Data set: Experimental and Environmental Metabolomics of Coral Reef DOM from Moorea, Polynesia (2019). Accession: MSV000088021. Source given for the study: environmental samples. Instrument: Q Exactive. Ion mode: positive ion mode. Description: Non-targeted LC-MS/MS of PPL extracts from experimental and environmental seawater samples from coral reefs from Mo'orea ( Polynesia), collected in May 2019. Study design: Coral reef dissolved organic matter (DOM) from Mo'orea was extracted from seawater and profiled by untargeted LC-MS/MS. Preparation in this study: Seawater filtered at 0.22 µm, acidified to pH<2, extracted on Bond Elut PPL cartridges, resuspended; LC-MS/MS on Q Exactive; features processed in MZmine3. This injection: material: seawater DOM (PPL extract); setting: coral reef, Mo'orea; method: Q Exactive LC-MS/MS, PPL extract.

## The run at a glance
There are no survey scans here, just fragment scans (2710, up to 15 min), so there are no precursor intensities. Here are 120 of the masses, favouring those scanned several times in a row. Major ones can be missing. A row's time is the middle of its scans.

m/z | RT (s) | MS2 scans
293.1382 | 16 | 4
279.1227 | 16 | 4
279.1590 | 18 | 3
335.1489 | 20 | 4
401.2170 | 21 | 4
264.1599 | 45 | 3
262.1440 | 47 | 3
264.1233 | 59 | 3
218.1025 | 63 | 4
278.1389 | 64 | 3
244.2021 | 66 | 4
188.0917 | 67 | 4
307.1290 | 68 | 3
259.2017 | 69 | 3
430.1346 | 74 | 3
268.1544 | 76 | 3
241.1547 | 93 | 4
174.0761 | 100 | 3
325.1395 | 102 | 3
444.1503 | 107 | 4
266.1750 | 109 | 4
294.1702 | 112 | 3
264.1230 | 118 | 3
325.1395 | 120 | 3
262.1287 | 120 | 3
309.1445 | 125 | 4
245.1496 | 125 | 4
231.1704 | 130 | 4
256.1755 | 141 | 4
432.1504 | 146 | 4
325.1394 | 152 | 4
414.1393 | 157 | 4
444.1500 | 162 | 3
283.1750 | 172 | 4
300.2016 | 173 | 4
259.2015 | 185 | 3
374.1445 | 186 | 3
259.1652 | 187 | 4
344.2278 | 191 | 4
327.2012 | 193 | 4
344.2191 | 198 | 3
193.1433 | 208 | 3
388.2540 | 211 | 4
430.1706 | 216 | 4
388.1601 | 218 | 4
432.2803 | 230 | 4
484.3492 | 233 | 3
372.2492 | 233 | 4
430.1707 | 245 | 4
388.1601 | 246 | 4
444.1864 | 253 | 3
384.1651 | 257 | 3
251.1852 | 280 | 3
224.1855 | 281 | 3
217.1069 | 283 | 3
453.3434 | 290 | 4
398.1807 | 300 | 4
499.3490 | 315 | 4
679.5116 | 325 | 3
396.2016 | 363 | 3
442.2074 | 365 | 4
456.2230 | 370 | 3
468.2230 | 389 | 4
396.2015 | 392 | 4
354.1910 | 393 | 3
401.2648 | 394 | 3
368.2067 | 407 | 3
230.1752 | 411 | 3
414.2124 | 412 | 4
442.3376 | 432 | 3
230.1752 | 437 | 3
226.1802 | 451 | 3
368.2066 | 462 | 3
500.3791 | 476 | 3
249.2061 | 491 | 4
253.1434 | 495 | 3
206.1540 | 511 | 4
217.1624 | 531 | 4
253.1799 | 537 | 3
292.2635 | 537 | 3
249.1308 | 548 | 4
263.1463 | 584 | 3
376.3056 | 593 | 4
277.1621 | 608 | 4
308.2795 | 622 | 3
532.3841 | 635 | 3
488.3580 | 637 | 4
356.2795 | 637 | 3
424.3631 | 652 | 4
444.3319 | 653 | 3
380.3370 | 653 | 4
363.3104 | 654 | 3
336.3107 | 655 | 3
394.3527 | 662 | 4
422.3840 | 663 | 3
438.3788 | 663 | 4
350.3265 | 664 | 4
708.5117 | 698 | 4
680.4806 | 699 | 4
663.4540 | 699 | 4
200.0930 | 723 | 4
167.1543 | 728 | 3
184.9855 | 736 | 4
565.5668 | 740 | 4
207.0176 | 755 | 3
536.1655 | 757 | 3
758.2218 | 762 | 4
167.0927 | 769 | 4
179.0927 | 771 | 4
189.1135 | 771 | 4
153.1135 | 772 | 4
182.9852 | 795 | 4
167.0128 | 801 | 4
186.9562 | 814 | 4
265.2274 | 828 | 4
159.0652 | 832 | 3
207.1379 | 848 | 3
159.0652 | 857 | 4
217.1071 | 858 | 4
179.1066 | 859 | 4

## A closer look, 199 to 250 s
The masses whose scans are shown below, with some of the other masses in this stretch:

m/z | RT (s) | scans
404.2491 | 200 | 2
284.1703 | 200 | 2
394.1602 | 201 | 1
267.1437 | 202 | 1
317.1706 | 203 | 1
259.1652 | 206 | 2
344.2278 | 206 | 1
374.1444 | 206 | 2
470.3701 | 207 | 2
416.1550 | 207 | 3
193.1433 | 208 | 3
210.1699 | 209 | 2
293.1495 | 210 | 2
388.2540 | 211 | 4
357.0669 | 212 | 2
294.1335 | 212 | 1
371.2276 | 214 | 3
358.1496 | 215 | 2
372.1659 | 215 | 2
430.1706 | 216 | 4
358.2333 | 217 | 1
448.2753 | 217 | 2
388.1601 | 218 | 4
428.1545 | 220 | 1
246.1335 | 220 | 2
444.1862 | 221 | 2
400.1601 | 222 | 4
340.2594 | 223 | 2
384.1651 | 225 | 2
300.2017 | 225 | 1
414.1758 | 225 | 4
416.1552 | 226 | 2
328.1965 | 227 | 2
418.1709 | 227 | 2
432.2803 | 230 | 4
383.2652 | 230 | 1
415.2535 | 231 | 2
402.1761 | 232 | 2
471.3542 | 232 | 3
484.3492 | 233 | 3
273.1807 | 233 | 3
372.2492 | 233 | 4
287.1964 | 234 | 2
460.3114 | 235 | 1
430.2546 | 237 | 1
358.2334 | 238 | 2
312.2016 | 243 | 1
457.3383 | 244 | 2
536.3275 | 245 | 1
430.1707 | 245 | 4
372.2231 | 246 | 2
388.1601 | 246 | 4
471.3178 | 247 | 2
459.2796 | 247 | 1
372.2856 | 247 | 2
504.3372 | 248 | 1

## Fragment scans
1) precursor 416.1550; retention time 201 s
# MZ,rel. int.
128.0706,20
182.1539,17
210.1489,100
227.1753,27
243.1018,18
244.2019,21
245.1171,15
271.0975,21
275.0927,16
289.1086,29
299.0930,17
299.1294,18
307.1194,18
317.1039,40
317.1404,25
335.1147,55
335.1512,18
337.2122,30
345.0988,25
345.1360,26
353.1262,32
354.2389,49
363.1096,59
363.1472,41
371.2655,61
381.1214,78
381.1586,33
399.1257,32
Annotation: Ion formula C18H26NO10+; adduct and structure open. A better scan would help confirm this.

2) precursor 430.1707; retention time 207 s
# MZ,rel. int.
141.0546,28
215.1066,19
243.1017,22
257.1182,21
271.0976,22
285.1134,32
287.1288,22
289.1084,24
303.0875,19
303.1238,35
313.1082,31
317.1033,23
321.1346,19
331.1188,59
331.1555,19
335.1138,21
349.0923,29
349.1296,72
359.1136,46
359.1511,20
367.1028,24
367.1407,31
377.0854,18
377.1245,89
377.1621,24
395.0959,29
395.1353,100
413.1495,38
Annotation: C19H28NO10+; most likely C19H24O10 as [M+NH4]+. No structure assigned.

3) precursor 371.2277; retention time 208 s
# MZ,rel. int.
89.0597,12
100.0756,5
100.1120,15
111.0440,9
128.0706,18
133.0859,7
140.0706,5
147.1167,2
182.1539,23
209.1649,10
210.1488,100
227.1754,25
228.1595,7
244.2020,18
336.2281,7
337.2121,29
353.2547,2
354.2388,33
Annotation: Ion formula C16H35O9+; adduct and structure open. Some main peaks are unassigned, so the spectrum may be mixed.

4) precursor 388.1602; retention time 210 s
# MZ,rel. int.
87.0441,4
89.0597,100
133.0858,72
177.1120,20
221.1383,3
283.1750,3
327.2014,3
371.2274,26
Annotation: C17H26NO9+; most likely C17H22O9 as [M+NH4]+. No structure assigned.
Peak formulas, by exact mass:
- 87.0441 C4H7O2+
- 89.0597 C4H9O2+
- 133.0858 C6H13O3+
- 177.1120 C8H17O4+

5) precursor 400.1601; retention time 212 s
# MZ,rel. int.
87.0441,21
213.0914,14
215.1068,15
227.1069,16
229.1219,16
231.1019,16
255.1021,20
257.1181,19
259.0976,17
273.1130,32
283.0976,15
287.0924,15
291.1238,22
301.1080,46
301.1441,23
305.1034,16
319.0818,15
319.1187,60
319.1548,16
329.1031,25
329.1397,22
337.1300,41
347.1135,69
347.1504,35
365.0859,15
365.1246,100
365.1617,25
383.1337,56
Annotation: C18H26NO9+; most likely C18H22O9 as [M+NH4]+. No structure assigned.
Peak formulas, by exact mass:
- 87.0441 C4H7O2+
- 213.0914 C14H13O2+
- 215.1068 C14H15O2+ (loss of C4H11NO7)
- 227.1069 C15H15O2+
- 229.1219 C15H17O2+ (loss of C3H9NO7)
- 231.1019 C14H15O3+ (loss of C4H11NO6)
- 255.1021 C16H15O3+
- 257.1181 C16H17O3+
- 273.1130 C16H17O4+
- 287.0924 C16H15O5+
- 291.1238 C16H19O5+ (loss of C2H7NO4)
- 301.1080 C17H17O5+
- 319.0818 C16H15O7+
- 319.1187 C17H19O6+
- 329.1031 C18H17O6+
- 347.1135 C18H19O7+ (loss of 2 H2O + NH3)
- 383.1337 C18H23O9+ (loss of NH3)

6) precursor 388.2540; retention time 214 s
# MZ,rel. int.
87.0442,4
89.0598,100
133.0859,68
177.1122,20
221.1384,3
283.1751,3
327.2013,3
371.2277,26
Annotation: [M+NH4]+ of C16H34O9: Octaethylene glycol, OCCOCCOCCOCCOCCOCCOCCOCCO. Likely class: Organooxygen compounds.
Structure candidates for C16H34O9 [M+NH4]+, most likely first:
- Octaethylene glycol, OCCOCCOCCOCCOCCOCCOCCOCCO (91%)
- something else (9%)
Peak formulas, by exact mass:
- 89.0598 C4H9O2+
- 133.0859 C6H13O3+
- 177.1122 C8H17O4+
- 371.2277 C16H35O9+ (loss of NH3)

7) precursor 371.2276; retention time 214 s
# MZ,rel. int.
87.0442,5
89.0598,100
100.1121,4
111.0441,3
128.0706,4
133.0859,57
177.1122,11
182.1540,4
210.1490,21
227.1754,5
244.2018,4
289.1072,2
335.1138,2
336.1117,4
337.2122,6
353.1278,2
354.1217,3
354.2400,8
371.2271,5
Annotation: Comes out with scan 6, and the two masses fit one molecule, C16H34O9, as [M+NH4]+ there and [M+H]+ here. [M+H]+ of C16H34O9; best candidate, uncertain: Octaethylene glycol, OCCOCCOCCOCCOCCOCCOCCOCCO.
Structure candidates for C16H34O9 [M+H]+, most likely first:
- Octaethylene glycol, OCCOCCOCCOCCOCCOCCOCCOCCO (63%)
- something else (37%)
Peak formulas, by exact mass:
- 87.0442 C4H7O2+
- 89.0598 C4H9O2+
- 133.0859 C6H13O3+
- 177.1122 C8H17O4+ (loss of C8H18O5)
- 371.2271 C16H35O9+ (precursor)

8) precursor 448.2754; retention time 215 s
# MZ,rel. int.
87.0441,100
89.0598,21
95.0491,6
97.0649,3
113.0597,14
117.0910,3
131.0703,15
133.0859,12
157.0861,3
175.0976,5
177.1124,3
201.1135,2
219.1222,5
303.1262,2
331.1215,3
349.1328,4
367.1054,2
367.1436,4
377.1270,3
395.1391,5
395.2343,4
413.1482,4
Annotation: Ion formula probably C18H42NO11+.
Peak formulas, by exact mass:
- 87.0441 C4H7O2+
- 89.0598 C4H9O2+
- 95.0491 C6H7O+
- 113.0597 C6H9O2+
- 131.0703 C6H11O3+
- 133.0859 C6H13O3+
- 219.1222 C10H19O5+

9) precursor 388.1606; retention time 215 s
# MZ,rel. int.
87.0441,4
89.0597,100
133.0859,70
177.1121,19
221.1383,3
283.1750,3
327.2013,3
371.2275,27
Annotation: C17H26NO9+; most likely C17H22O9 as [M+NH4]+. No structure assigned.
Peak formulas, by exact mass:
- 87.0441 C4H7O2+
- 89.0597 C4H9O2+
- 133.0859 C6H13O3+
- 177.1121 C8H17O4+

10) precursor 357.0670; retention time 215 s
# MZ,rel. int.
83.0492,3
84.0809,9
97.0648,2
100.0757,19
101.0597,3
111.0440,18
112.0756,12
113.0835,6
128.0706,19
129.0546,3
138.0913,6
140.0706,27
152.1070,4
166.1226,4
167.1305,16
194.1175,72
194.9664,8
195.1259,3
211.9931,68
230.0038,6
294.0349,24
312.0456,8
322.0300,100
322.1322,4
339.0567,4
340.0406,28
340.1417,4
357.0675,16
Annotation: Candidate ion formulas, none certain: C14H18N2O5PS+ 0.50; C15H18ClN2O4S+ 0.48. Precursor loses NH3 to 340.0406, H2O + NH3 to 322.0300. By mass alone: 140.0706 C7H10NO2+, 138.0913 C8H12NO+, 128.0706 C6H10NO2+, 112.0756 C6H10NO+, 111.0440 C6H7O2+, 100.0757 C5H10NO+, 84.0809 C5H10N+.

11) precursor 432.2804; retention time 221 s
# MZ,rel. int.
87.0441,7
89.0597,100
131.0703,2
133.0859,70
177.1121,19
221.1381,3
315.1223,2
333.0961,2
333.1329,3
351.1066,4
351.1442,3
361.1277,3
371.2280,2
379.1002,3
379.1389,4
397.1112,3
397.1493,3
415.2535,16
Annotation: [M+NH4]+ of C18H38O10, probably Nonaethylene glycol, OCCOCCOCCOCCOCCOCCOCCOCCOCCO.
Structure candidates for C18H38O10 [M+NH4]+, most likely first:
- Nonaethylene glycol, OCCOCCOCCOCCOCCOCCOCCOCCOCCO (86%)
- something else (14%)
Peak formulas, by exact mass:
- 87.0441 C4H7O2+
- 89.0597 C4H9O2+
- 133.0859 C6H13O3+
- 177.1121 C8H17O4+
- 415.2535 C18H39O10+ (loss of NH3)

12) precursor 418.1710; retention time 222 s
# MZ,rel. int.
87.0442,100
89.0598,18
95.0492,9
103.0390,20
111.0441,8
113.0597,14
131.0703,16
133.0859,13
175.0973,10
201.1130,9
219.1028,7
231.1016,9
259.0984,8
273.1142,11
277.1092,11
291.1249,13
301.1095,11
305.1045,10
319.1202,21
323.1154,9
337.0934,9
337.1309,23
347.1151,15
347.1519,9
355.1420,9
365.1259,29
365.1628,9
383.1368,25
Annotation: C18H28NO10+; most likely C18H24O10 as [M+NH4]+. No structure assigned. A better scan would help confirm this.
Peak formulas, by exact mass:
- 87.0442 C4H7O2+
- 89.0598 C4H9O2+
- 95.0492 C6H7O+
- 103.0390 C4H7O3+
- 111.0441 C6H7O2+
- 113.0597 C6H9O2+
- 131.0703 C6H11O3+
- 133.0859 C6H13O3+
- 175.0973 C8H15O4+
- 201.1130 C10H17O4+

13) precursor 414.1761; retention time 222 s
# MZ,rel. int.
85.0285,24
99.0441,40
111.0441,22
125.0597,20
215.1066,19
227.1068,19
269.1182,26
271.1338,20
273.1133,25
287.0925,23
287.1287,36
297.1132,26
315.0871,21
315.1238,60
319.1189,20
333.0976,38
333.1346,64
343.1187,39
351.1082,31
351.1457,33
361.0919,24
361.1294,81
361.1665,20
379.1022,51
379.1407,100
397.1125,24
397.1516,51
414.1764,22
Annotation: C19H28NO9+; most likely C19H24O9 as [M+NH4]+. No structure assigned.
Peak formulas, by exact mass:
- 85.0285 C4H5O2+
- 99.0441 C5H7O2+
- 111.0441 C6H7O2+
- 125.0597 C7H9O2+
- 215.1066 C14H15O2+ (loss of C5H13NO7)
- 227.1068 C15H15O2+
- 269.1182 C17H17O3+
- 271.1338 C17H19O3+
- 287.0925 C16H15O5+
- 287.1287 C17H19O4+
- 297.1132 C18H17O4+
- 315.0871 C17H15O6+
- 315.1238 C18H19O5+
- 333.0976 C17H17O7+
- 343.1187 C19H19O6+
- 351.1082 C17H19O8+
- 361.1294 C19H21O7+ (loss of 2 H2O + NH3)
- 414.1764 C19H28NO9+ (precursor)

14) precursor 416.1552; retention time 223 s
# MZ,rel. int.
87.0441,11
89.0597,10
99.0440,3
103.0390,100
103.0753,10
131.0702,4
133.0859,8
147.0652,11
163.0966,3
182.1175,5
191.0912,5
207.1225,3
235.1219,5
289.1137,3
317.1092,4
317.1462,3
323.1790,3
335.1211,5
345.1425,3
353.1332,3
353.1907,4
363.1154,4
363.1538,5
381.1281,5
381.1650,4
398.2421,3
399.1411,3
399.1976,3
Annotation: C18H26NO10+; most likely C18H22O10 as [M+NH4]+. No structure assigned.
Peak formulas, by exact mass:
- 87.0441 C4H7O2+
- 89.0597 C4H9O2+
- 103.0390 C4H7O3+
- 103.0753 C5H11O2+
- 131.0702 C6H11O3+
- 133.0859 C6H13O3+
- 147.0652 C6H11O4+
- 182.1175 C10H16NO2+
- 191.0912 C8H15O5+

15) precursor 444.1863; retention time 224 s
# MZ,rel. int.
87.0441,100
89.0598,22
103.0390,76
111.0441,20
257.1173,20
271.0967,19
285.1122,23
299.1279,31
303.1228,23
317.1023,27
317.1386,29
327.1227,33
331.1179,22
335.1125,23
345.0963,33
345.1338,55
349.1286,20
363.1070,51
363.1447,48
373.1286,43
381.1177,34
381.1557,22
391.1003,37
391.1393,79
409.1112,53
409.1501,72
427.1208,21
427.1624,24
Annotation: C20H30NO10+; most likely C20H26O10 as [M+NH4]+. No structure assigned. A better scan would help confirm this.
Peak formulas, by exact mass:
- 87.0441 C4H7O2+
- 89.0598 C4H9O2+
- 103.0390 C4H7O3+
- 111.0441 C6H7O2+
- 285.1122 C17H17O4+
- 299.1279 C18H19O4+
- 303.1228 C17H19O5+
- 317.1023 C17H17O6+
- 317.1386 C18H21O5+
- 327.1227 C19H19O5+
- 331.1179 C18H19O6+
- 335.1125 C17H19O7+
- 345.0963 C18H17O7+
- 345.1338 C19H21O6+
- 349.1286 C18H21O7+
- 363.1070 C18H19O8+
- 363.1447 C19H23O7+
- 373.1286 C20H21O7+
- 381.1177 C18H21O9+
- 381.1557 C19H25O8+ (loss of CH5NO2)
- 391.1393 C20H23O8+ (loss of 2 H2O + NH3)
- 409.1501 C20H25O9+ (loss of H2O + NH3)

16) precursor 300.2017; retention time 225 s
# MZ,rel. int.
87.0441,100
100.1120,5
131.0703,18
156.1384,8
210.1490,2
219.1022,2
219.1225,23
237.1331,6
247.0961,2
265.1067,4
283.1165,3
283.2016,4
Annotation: [M+NH4]+ of C12H26O7; best candidate, uncertain: Hexaethylene glycol, OCCOCCOCCOCCOCCOCCO.
Structure candidates for C12H26O7 [M+NH4]+, most likely first:
- Hexaethylene glycol, OCCOCCOCCOCCOCCOCCO (60%)
- something else (40%)
Peak formulas, by exact mass:
- 87.0441 C4H7O2+
- 131.0703 C6H11O3+
- 156.1384 C9H18NO+
- 219.1225 C10H19O5+
- 237.1331 C10H21O6+

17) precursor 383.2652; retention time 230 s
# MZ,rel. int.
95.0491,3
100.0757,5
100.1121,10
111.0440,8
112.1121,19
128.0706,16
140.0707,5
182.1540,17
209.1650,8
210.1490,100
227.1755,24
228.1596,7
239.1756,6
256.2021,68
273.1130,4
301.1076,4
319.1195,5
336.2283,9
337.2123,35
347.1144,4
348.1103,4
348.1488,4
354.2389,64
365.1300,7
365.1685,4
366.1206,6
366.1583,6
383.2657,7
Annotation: C19H35N4O4+; most likely C19H34N4O4 as [M+H]+. No structure assigned.
Peak formulas, by exact mass:
- 100.0757 C5H10NO+
- 100.1121 C6H14N+
- 111.0440 C6H7O2+
- 112.1121 C7H14N+
- 128.0706 C6H10NO2+
- 140.0707 C7H10NO2+
- 182.1540 C11H20NO+
- 209.1650 C12H21N2O+ (loss of C7H14N2O3)
- 210.1490 C12H20NO2+ (loss of C7H15N3O2)
- 227.1755 C12H23N2O2+ (loss of C7H12N2O2)
- 228.1596 C12H22NO3+ (loss of C7H13N3O)
- 239.1756 C13H23N2O2+ (loss of C6H12N2O2)
- 256.2021 C13H26N3O2+ (loss of C6H9NO2)
- 336.2283 C18H30N3O3+ (loss of CH5NO)
- 337.2123 C18H29N2O4+ (loss of CH6N2)
- 354.2389 C18H32N3O4+ (loss of CH3N)
- 383.2657 C19H35N4O4+ (precursor)

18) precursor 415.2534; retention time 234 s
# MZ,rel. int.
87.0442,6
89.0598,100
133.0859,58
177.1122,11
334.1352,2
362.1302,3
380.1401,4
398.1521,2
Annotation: This mass peaks at the same time as that of scan 11, and together they fit one molecule, C18H38O10, as [M+NH4]+ there and [M+H]+ here. [M+H]+ of C18H38O10: Nonaethylene glycol, OCCOCCOCCOCCOCCOCCOCCOCCOCCO. Likely class: Organooxygen compounds.
Structure candidates for C18H38O10 [M+H]+, most likely first:
- Nonaethylene glycol, OCCOCCOCCOCCOCCOCCOCCOCCOCCO (92%)
- something else (8%)
Peak formulas, by exact mass:
- 87.0442 C4H7O2+
- 89.0598 C4H9O2+
- 133.0859 C6H13O3+
- 177.1122 C8H17O4+

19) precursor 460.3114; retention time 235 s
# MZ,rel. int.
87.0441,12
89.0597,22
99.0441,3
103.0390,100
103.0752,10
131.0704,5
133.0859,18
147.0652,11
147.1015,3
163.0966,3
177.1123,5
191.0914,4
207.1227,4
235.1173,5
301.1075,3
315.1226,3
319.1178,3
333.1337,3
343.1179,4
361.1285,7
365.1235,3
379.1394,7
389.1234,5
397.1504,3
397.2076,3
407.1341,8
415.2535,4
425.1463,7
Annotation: C20H46NO10+; most likely C20H42O10 as [M+NH4]+. No structure assigned. Likely class: Organooxygen compounds.
Peak formulas, by exact mass:
- 87.0441 C4H7O2+
- 89.0597 C4H9O2+
- 103.0390 C4H7O3+
- 103.0752 C5H11O2+
- 131.0704 C6H11O3+
- 133.0859 C6H13O3+
- 147.0652 C6H11O4+
- 177.1123 C8H17O4+
- 191.0914 C8H15O5+
- 235.1173 C10H19O6+
- 415.2535 C18H39O10+ (loss of C2H7N)

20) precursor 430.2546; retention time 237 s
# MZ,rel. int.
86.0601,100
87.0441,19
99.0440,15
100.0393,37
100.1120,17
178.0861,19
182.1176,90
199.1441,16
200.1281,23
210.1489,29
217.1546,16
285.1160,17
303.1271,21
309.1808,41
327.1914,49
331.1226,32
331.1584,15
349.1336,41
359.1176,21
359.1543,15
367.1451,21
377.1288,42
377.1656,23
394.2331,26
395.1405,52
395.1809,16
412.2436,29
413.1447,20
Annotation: Ion formula probably C20H36N3O7+.
Peak formulas, by exact mass:
- 86.0601 C4H8NO+
- 87.0441 C4H7O2+
- 99.0440 C5H7O2+
- 100.0393 C4H6NO2+
- 100.1120 C6H14N+
- 178.0861 C10H12NO2+
- 182.1176 C10H16NO2+
- 199.1441 C10H19N2O2+
- 200.1281 C10H18NO3+
- 210.1489 C12H20NO2+
- 217.1546 C10H21N2O3+
- 309.1808 C16H25N2O4+ (loss of C4H11NO3)
- 327.1914 C16H27N2O5+ (loss of C4H9NO2)
- 394.2331 C20H32N3O5+ (loss of 2 H2O)
- 412.2436 C20H34N3O6+ (loss of H2O)

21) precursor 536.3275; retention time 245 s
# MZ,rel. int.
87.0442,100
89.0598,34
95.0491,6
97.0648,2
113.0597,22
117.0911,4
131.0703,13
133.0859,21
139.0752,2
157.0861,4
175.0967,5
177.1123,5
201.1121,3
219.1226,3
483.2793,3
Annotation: C22H50NO13+; most likely C22H46O13 as [M+NH4]+. No structure assigned. Likely class: Organooxygen compounds.
Peak formulas, by exact mass:
- 87.0442 C4H7O2+
- 89.0598 C4H9O2+
- 95.0491 C6H7O+
- 113.0597 C6H9O2+
- 131.0703 C6H11O3+
- 133.0859 C6H13O3+
- 157.0861 C8H13O3+
- 175.0967 C8H15O4+
- 177.1123 C8H17O4+

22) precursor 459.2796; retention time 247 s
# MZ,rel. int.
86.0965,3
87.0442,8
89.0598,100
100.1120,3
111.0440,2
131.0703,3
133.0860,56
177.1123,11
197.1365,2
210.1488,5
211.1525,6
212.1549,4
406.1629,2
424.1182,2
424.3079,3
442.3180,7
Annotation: [M+H]+ of C20H42O11, probably decaethylene glycol, OCCOCCOCCOCCOCCOCCOCCOCCOCCOCCO. Likely class: Organooxygen compounds.
Structure candidates for C20H42O11 [M+H]+, most likely first:
- decaethylene glycol, OCCOCCOCCOCCOCCOCCOCCOCCOCCOCCO (88%)
- something else (12%)
Peak formulas, by exact mass:
- 87.0442 C4H7O2+
- 89.0598 C4H9O2+
- 133.0860 C6H13O3+
- 177.1123 C8H17O4+

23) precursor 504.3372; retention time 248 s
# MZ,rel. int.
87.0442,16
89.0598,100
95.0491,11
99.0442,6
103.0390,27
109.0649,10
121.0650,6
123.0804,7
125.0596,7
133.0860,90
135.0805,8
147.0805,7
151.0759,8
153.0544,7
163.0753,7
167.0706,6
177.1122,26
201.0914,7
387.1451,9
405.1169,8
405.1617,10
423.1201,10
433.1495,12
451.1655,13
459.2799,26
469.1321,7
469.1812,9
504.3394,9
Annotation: C22H50NO11+; most likely C22H46O11 as [M+NH4]+. No structure assigned. A better scan would help confirm this.
Peak formulas, by exact mass:
- 87.0442 C4H7O2+
- 89.0598 C4H9O2+
- 95.0491 C6H7O+
- 99.0442 C5H7O2+
- 103.0390 C4H7O3+
- 109.0649 C7H9O+
- 121.0650 C8H9O+
- 123.0804 C8H11O+
- 125.0596 C7H9O2+
- 133.0860 C6H13O3+
- 135.0805 C9H11O+
- 147.0805 C10H11O+
- 151.0759 C9H11O2+
- 153.0544 C8H9O3+
- 163.0753 C10H11O2+
- 167.0706 C9H11O3+
- 177.1122 C8H17O4+
- 201.0914 C13H13O2+
- 459.2799 C20H43O11+ (loss of C2H7N)
- 504.3394 C22H50NO11+ (precursor)

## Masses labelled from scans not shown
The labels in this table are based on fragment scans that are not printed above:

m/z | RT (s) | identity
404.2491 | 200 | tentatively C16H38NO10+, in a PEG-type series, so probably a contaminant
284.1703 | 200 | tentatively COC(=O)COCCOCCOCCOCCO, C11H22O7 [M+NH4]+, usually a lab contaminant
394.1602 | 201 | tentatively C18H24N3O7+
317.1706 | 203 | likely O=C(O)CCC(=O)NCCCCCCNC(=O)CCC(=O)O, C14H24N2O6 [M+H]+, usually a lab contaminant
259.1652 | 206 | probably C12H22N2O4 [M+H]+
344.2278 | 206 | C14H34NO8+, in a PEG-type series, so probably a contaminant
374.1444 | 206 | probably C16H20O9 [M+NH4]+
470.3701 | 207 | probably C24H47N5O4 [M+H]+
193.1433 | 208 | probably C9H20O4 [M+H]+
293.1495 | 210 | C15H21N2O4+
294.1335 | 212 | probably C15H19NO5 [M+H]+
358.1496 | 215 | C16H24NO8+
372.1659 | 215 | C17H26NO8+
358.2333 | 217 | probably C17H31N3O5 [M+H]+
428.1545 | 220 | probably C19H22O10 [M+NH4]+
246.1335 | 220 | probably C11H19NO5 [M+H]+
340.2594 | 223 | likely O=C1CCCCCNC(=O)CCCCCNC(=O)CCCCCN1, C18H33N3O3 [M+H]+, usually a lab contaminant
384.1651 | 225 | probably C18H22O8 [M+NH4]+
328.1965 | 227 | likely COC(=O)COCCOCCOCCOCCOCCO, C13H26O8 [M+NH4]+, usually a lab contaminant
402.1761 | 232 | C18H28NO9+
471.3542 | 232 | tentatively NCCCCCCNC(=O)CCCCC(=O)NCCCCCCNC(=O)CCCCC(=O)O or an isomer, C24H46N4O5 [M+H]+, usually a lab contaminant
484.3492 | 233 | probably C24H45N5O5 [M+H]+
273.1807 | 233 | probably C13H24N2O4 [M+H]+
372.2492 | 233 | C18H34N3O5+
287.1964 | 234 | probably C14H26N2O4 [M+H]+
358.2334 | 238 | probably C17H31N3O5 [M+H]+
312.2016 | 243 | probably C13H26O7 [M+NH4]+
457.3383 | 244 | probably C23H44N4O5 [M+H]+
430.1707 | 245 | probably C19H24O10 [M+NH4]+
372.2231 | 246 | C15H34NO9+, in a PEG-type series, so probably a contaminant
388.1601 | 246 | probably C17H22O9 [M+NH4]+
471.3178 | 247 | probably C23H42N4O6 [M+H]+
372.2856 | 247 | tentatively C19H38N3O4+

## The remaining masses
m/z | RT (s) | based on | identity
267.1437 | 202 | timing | probably [M+H]+ of the molecule that gives 284.1703 (tentatively COC(=O)COCCOCCOCCOCCO), usually a lab contaminant
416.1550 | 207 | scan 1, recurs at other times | probably C18H26NO10+ (perhaps background, or a peak's tail)
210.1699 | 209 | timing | probably [M+NH4]+ of the molecule that gives 193.1433 (C9H20O4)
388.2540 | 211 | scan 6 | Octaethylene glycol, C16H34O9 [M+NH4]+, usually a lab contaminant
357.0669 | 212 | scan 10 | no label
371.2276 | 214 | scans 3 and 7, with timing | probably [M+H]+ of the molecule that gives 388.2540 (Octaethylene glycol), usually a lab contaminant
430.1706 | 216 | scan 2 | probably C19H24O10 [M+NH4]+
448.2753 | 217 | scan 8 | tentatively C18H42NO11+, in a PEG-type series, so probably a contaminant
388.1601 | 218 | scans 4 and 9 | probably C17H22O9 [M+NH4]+
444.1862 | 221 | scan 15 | probably C20H26O10 [M+NH4]+
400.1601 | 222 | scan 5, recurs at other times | probably C18H22O9 [M+NH4]+ (perhaps background, or a peak's tail)
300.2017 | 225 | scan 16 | tentatively Hexaethylene glycol, C12H26O7 [M+NH4]+, usually a lab contaminant
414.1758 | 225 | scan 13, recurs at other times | probably C19H24O9 [M+NH4]+ (perhaps background, or a peak's tail)
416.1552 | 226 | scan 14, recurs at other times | probably C18H22O10 [M+NH4]+ (perhaps background, or a peak's tail)
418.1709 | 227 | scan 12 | probably C18H24O10 [M+NH4]+
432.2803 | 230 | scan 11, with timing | probably [M+NH4]+ of the molecule that gives 415.2535 (Nonaethylene glycol), usually a lab contaminant
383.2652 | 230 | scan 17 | probably C19H34N4O4 [M+H]+
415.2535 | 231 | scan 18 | Nonaethylene glycol, C18H38O10 [M+H]+, usually a lab contaminant
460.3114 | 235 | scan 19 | probably C20H42O10 [M+NH4]+
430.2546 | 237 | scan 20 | tentatively C20H36N3O7+
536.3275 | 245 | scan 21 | probably C22H46O13 [M+NH4]+, in a PEG-type series, so probably a contaminant
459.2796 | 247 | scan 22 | likely decaethylene glycol, C20H42O11 [M+H]+, usually a lab contaminant
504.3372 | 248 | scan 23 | probably C22H46O11 [M+NH4]+

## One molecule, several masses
- At 200 s, 2 masses probably come from one molecule, tentatively COC(=O)COCCOCCOCCOCCO (C11H22O7), usually a lab contaminant: 284.1703 [M+NH4]+ and 267.1437 [M+H]+.
- At 208 s, 2 masses probably come from one molecule, C9H20O4: 193.1433 [M+H]+ and 210.1699 [M+NH4]+.
- At 211 s, 2 masses probably come from one molecule, Octaethylene glycol (C16H34O9), usually a lab contaminant: 388.2540 [M+NH4]+ and 371.2276 [M+H]+.
- At 231 s, 2 masses probably come from one molecule, Nonaethylene glycol (C18H38O10), usually a lab contaminant: 415.2535 [M+H]+ and 432.2803 [M+NH4]+.